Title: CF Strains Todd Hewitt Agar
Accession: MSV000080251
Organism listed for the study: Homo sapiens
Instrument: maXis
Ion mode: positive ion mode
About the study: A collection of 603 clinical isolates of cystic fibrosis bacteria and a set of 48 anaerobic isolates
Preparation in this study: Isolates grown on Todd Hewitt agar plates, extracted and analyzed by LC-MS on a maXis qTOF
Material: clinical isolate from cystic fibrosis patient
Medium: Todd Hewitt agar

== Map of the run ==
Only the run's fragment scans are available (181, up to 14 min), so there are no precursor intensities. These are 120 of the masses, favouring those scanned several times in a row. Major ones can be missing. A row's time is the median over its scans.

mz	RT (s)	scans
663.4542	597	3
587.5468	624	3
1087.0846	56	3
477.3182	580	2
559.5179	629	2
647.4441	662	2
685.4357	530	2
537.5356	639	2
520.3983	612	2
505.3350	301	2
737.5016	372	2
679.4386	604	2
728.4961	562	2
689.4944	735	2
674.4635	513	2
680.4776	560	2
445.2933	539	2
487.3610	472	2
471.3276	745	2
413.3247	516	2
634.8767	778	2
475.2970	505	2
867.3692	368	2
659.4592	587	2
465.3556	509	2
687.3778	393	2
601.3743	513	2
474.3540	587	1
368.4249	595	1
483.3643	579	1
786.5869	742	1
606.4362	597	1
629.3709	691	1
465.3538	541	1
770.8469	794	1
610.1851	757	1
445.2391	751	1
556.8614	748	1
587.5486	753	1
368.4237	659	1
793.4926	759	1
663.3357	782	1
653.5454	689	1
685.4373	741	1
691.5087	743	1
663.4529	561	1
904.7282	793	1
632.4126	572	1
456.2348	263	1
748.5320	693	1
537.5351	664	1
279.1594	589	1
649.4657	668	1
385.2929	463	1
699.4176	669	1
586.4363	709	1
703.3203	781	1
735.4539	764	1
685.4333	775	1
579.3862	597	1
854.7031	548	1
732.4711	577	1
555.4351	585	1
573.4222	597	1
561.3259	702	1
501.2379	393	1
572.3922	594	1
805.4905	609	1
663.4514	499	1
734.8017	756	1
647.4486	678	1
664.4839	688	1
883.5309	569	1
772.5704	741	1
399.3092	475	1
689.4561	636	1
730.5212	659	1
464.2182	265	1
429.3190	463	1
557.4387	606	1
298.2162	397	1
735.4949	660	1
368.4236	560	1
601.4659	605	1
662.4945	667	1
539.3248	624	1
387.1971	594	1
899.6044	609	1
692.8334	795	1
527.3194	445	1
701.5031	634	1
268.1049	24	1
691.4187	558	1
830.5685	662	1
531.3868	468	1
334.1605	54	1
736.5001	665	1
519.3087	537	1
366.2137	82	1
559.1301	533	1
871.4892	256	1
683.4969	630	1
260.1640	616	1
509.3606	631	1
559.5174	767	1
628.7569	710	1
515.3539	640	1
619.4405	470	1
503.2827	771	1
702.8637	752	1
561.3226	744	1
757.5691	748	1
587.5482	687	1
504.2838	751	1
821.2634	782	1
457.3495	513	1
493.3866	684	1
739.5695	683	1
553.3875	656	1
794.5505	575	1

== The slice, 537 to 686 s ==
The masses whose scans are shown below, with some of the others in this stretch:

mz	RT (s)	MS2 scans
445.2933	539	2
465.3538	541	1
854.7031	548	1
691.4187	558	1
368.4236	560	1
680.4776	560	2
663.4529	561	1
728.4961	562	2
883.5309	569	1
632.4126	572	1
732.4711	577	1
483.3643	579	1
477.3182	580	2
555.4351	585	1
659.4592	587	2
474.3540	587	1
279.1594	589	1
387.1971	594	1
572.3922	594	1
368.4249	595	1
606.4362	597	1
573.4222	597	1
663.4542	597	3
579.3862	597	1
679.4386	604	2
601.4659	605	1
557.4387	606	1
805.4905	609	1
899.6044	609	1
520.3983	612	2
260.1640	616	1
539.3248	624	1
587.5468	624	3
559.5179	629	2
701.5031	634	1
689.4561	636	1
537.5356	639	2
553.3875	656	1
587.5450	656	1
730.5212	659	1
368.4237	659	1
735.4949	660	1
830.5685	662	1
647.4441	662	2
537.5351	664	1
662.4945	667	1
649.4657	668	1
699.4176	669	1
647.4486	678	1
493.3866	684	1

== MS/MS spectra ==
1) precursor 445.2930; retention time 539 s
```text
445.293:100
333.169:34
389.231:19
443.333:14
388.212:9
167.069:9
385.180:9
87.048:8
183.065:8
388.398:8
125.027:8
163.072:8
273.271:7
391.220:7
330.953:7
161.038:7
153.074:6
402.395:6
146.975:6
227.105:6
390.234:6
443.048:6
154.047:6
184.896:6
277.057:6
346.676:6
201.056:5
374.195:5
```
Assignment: Best ion formula, uncertain: C25H42NaO5+. Another ion of the same compound would help confirm this.

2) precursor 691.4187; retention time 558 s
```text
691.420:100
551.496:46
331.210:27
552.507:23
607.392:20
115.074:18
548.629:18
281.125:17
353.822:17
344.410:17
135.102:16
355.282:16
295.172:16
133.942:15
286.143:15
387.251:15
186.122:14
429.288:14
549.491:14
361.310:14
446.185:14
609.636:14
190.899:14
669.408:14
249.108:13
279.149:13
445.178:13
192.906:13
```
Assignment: Ion formula C40H60NaO8+; adduct and structure open. Another ion of the same compound would help confirm this.

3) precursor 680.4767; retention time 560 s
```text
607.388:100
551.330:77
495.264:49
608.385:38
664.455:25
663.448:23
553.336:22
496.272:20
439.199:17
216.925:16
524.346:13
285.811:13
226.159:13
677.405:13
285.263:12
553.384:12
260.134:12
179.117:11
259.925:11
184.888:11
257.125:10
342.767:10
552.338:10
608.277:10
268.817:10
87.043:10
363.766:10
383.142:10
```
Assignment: Best ion formula, uncertain: C42H67NO4P+. This scan alone may not settle the call.
Fragment ions:
  226.159: C16H20N+
  383.142: C22H24O4P+
  439.199: C26H32O4P+
  495.264: C30H40O4P+ (loss of C12H27N)
  551.330: C34H48O4P+ (loss of C8H19N)
  607.388: C38H56O4P+ (loss of C4H11N)
  608.385: C37H55NO4P+ (loss of C5H12)
  663.448: C42H64O4P+ (loss of NH3)

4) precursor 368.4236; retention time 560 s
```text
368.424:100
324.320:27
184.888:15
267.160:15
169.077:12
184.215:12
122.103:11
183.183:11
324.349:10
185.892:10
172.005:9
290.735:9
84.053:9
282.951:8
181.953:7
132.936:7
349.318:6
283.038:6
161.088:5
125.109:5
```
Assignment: Best ion formula, uncertain: C25H54N+. This scan alone may not settle the call. Much of the strong signal is not assigned to this ion.

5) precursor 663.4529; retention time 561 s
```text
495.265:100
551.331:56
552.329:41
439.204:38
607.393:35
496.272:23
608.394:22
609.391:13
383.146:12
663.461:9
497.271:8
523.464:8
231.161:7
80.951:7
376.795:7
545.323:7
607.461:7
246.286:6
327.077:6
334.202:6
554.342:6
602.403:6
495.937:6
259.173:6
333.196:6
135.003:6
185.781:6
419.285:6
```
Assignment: Tentatively Tris(2,4-di-tert-butylphenyl)phosphate, CC(C)(C)c1ccc(OP(=O)(Oc2ccc(C(C)(C)C)cc2C(C)(C)C)Oc2ccc(C(C)(C)C)cc2C(C)(C)C)c(C(C)(C)C)c1 (C42H63O4P, [M+H]+).
Structure candidates for C42H63O4P [M+H]+, most likely first:
  Tris(2,4-di-tert-butylphenyl)phosphate, CC(C)(C)c1ccc(OP(=O)(Oc2ccc(C(C)(C)C)cc2C(C)(C)C)Oc2ccc(C(C)(C)C)cc2C(C)(C)C)c(C(C)(C)C)c1 0.55
  none of these 0.45
Fragment ions:
  439.204: C26H32O4P+
  495.265: C30H40O4P+ (loss of C12H24)
  551.331: C34H48O4P+ (loss of C8H16)
  607.393: C38H56O4P+ (loss of C4H8)

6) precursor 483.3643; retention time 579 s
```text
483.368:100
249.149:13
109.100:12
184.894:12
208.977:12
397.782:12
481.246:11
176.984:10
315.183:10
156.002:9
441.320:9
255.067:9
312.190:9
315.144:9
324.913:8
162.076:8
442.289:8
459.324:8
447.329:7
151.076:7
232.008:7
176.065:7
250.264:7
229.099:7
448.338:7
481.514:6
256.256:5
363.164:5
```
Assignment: Best ion formula, uncertain: C26H52NaO6+. Another ion of the same compound would help confirm this.

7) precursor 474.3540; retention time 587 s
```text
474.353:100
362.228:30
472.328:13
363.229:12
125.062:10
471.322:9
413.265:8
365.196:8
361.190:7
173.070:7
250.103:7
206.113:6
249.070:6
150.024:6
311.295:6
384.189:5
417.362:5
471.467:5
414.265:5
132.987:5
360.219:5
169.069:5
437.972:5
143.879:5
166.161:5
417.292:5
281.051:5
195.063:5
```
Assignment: Best ion formula, uncertain: C29H48NO4+. This scan alone may not settle the call.

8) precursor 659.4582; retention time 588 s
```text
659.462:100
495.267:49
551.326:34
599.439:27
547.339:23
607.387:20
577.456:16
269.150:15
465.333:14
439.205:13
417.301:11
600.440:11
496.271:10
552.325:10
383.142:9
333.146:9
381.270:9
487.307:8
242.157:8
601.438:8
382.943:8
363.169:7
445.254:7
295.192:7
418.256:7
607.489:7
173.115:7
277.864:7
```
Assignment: Ion formula C36H64N2NaO7+; adduct and structure open. This scan alone may not settle the call.

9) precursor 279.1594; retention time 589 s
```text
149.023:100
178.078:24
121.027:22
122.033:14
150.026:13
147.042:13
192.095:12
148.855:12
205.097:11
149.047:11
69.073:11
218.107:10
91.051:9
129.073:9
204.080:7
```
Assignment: Ion C16H23O4+, likely [M+H]+ of C16H22O4; structure open.
Structure candidates for C16H22O4 [M+H]+, most likely first:
  Dibutyl phthalate, CCCCOC(=O)c1ccccc1C(=O)OCCCC 0.29
  Diisobutyl phthalate, CC(C)COC(=O)c1ccccc1C(=O)OCC(C)C 0.04
  none of these 0.67
Fragment ions:
  121.027: C7H5O2+ (loss of C9H18O2)
  149.023: C8H5O3+ (loss of C8H18O)

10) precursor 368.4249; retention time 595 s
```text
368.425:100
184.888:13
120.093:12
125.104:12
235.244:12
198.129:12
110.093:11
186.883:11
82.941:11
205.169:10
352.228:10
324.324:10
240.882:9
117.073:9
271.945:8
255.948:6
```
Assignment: Best ion formula, uncertain: C25H54N+. This scan alone may not settle the call.

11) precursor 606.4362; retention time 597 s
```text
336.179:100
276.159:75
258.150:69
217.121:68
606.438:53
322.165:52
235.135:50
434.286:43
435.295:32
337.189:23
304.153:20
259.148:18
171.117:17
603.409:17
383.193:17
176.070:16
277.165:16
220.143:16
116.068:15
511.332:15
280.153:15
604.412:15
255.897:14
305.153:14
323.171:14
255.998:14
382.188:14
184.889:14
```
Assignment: Tentative formulas, best first: C35H60NO7+, score 0.53. Under C35H60NO7+: assigned ions: 434.286 C25H40NO5+, 382.188 C19H28NO7+, 336.179 C18H26NO5+, 322.165 C17H24NO5+, 305.153 C21H21O2+, 304.153 C17H22NO4+, 280.153 C15H22NO4+, 276.159 C16H22NO3+, 259.148 C20H19+, 258.150 C16H20NO2+, 217.121 C14H17O2+, 176.070 C10H10NO2+, 171.117 C13H15+.

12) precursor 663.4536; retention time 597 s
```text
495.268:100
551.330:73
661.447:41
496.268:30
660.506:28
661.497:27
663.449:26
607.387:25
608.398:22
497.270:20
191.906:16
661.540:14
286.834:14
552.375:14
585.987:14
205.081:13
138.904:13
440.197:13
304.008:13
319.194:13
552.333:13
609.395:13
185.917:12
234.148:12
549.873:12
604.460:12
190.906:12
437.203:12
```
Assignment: [M+H]+ of C42H63O4P; a weak lead is Tris(2,4-di-tert-butylphenyl)phosphate, CC(C)(C)c1ccc(OP(=O)(Oc2ccc(C(C)(C)C)cc2C(C)(C)C)Oc2ccc(C(C)(C)C)cc2C(C)(C)C)c(C(C)(C)C)c1 or something close to it. Much of the strong signal is not assigned to this ion.

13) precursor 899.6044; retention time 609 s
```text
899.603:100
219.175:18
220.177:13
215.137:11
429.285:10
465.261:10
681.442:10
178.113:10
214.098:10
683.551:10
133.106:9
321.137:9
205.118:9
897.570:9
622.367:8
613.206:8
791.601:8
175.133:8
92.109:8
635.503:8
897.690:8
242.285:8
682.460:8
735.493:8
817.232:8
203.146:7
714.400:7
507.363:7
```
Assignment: Best ion formula, uncertain: C56H83O9+. Another ion of the same compound would help confirm this.

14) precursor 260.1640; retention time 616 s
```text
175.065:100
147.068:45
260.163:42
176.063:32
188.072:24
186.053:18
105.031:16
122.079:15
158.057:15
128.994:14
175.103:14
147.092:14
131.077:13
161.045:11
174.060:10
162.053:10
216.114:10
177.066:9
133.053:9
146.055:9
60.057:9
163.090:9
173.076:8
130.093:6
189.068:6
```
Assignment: Best ion formula, uncertain: C16H22NO2+. Much of the strong signal is not assigned to this ion.

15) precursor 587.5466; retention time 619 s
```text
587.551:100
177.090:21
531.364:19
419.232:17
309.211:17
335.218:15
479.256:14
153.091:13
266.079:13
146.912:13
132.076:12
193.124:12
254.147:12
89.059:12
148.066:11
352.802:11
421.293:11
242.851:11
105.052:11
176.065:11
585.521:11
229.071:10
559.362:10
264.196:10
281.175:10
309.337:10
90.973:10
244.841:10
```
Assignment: Best ion formula, uncertain: C36H72N2NaO2+. Another ion of the same compound would help confirm this.

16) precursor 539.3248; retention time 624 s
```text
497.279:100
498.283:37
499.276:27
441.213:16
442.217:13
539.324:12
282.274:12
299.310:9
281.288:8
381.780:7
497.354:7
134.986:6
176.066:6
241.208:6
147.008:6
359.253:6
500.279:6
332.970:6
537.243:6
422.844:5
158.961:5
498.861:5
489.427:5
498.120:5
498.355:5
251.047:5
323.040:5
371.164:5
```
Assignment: Ion C31H49NaO4P+, likely [M+Na]+ of C31H49O4P; structure open. Likely class: Organic phosphoric acids and derivatives. Another ion of the same compound would help confirm this.
Fragment ions:
  441.213: C24H35NaO4P+ (loss of C7H14)
  497.279: C28H43NaO4P+ (loss of C3H6)
  539.324: precursor

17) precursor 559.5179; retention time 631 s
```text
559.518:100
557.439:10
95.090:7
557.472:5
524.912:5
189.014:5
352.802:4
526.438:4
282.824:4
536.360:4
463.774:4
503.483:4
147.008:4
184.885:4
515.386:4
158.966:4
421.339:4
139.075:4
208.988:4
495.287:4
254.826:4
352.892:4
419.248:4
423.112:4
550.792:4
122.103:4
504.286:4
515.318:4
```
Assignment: Best ion formula, uncertain: C34H68N2NaO2+. Another ion of the same compound would help confirm this.

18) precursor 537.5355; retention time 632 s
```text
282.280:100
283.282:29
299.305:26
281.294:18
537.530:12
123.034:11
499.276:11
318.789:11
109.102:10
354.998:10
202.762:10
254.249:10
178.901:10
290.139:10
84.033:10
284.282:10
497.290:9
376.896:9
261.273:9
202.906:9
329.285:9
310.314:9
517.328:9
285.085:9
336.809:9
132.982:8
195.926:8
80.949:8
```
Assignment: Best ion formula, uncertain: C34H69N2O2+.
Structure candidates for C34H68N2O2 [M+H]+, most likely first:
  N-[2-(hexadecanoylamino)ethyl]hexadecanamide, CCCCCCCCCCCCCCCC(=O)NCCNC(=O)CCCCCCCCCCCCCCC 0.30
  2-hexyl-N-[2-(2-hexyldecanoylamino)ethyl]decanamide, CCCCCCCCC(CCCCCC)C(=O)NCCNC(=O)C(CCCCCC)CCCCCCCC 0.03
  none of these 0.67
Fragment ions:
  109.102: C8H13+
  254.249: C16H32NO+
  281.294: C18H37N2+
  282.280: C18H36NO+
  299.305: C18H39N2O+
  537.530: precursor

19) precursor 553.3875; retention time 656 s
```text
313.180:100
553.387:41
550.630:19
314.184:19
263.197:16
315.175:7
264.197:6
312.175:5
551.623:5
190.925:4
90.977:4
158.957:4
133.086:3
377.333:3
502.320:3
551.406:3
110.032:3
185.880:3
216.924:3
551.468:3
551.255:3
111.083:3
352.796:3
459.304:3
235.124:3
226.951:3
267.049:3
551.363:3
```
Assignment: Best ion formula, uncertain: C30H58NaO5S+.
Structure candidates for C30H58O5S [M+Na]+, most likely first:
  Didodecyl 3,3'-sulphinylbispropionate, CCCCCCCCCCCCOC(=O)CC[S+]([O-])CCC(=O)OCCCCCCCCCCCC 0.37
  none of these 0.63
Fragment ions:
  263.197: C15H28NaO2+
  553.387: precursor

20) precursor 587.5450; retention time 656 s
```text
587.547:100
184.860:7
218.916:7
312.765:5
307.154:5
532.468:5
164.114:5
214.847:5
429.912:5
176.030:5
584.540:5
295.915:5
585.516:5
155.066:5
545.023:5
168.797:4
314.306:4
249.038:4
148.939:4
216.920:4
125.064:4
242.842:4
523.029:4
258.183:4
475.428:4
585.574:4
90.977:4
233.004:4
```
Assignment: Best ion formula, uncertain: C36H72N2NaO2+. Another ion of the same compound would help confirm this.

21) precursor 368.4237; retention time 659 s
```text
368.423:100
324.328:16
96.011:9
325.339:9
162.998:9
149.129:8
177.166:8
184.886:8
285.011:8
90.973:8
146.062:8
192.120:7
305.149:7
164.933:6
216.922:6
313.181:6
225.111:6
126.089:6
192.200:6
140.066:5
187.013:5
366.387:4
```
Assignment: Best ion formula, uncertain: C25H54N+. This scan alone may not settle the call.

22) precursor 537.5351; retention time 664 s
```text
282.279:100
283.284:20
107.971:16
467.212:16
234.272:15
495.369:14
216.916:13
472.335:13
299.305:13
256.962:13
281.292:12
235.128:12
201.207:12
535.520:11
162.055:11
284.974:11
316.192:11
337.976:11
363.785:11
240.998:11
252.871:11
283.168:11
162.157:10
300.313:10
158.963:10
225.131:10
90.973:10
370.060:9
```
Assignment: Best ion formula, uncertain: C34H69N2O2+.

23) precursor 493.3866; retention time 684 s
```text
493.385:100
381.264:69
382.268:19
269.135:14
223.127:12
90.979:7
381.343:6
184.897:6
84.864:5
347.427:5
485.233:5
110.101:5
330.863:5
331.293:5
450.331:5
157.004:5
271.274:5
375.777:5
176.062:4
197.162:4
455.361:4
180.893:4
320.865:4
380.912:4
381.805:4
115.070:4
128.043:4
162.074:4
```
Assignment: Best ion formula, uncertain: C28H54NaO5+. This scan alone may not settle the call.

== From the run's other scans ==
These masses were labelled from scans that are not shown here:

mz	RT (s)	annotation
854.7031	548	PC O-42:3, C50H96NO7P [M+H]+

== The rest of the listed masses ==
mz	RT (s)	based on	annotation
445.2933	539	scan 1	tentatively C25H42NaO5+
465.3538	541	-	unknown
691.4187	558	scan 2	probably C40H60NaO8+
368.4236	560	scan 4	tentatively C25H54N+ (the spectrum may be mixed)
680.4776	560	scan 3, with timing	probably [M+NH4]+ of the molecule that gives 663.4529 (tentatively Tris(2,4-di-tert-butylphenyl)phosphate), usually a lab contaminant
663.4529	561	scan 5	tentatively Tris(2,4-di-tert-butylphenyl)phosphate, C42H63O4P [M+H]+, usually a lab contaminant
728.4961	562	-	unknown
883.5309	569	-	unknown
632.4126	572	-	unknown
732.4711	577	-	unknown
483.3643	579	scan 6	tentatively C26H52NaO6+
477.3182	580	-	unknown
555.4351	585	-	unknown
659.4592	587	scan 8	probably C36H64N2NaO7+
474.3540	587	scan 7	tentatively C29H48NO4+
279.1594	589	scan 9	probably C16H22O4 [M+H]+
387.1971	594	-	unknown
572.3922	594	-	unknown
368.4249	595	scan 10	tentatively C25H54N+
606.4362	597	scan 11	unknown
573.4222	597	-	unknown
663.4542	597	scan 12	tentatively Tris(2,4-di-tert-butylphenyl)phosphate or an isomer, C42H63O4P [M+H]+ (the spectrum may be mixed), usually a lab contaminant
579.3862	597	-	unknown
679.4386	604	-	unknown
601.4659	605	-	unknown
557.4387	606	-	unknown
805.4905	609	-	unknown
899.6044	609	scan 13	tentatively C56H83O9+
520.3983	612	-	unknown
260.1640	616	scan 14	tentatively C16H22NO2+ (the spectrum may be mixed)
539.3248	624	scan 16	probably C31H49O4P [M+Na]+
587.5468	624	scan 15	tentatively C36H72N2NaO2+
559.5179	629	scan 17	tentatively C34H68N2NaO2+
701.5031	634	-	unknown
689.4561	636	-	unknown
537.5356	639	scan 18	tentatively C34H69N2O2+
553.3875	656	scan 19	tentatively C30H58NaO5S+
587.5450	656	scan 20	tentatively C36H72N2NaO2+
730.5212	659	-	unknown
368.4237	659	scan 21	tentatively C25H54N+
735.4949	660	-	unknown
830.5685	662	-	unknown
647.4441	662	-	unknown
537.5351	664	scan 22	tentatively C34H69N2O2+
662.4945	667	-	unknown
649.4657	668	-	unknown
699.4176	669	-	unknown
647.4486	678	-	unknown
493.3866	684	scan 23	tentatively C28H54NaO5+

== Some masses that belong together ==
- At 561 s, 2 masses probably come from one molecule, tentatively Tris(2,4-di-tert-butylphenyl)phosphate (C42H63O4P), usually a lab contaminant: 663.4529 [M+H]+ and 680.4776 [M+NH4]+.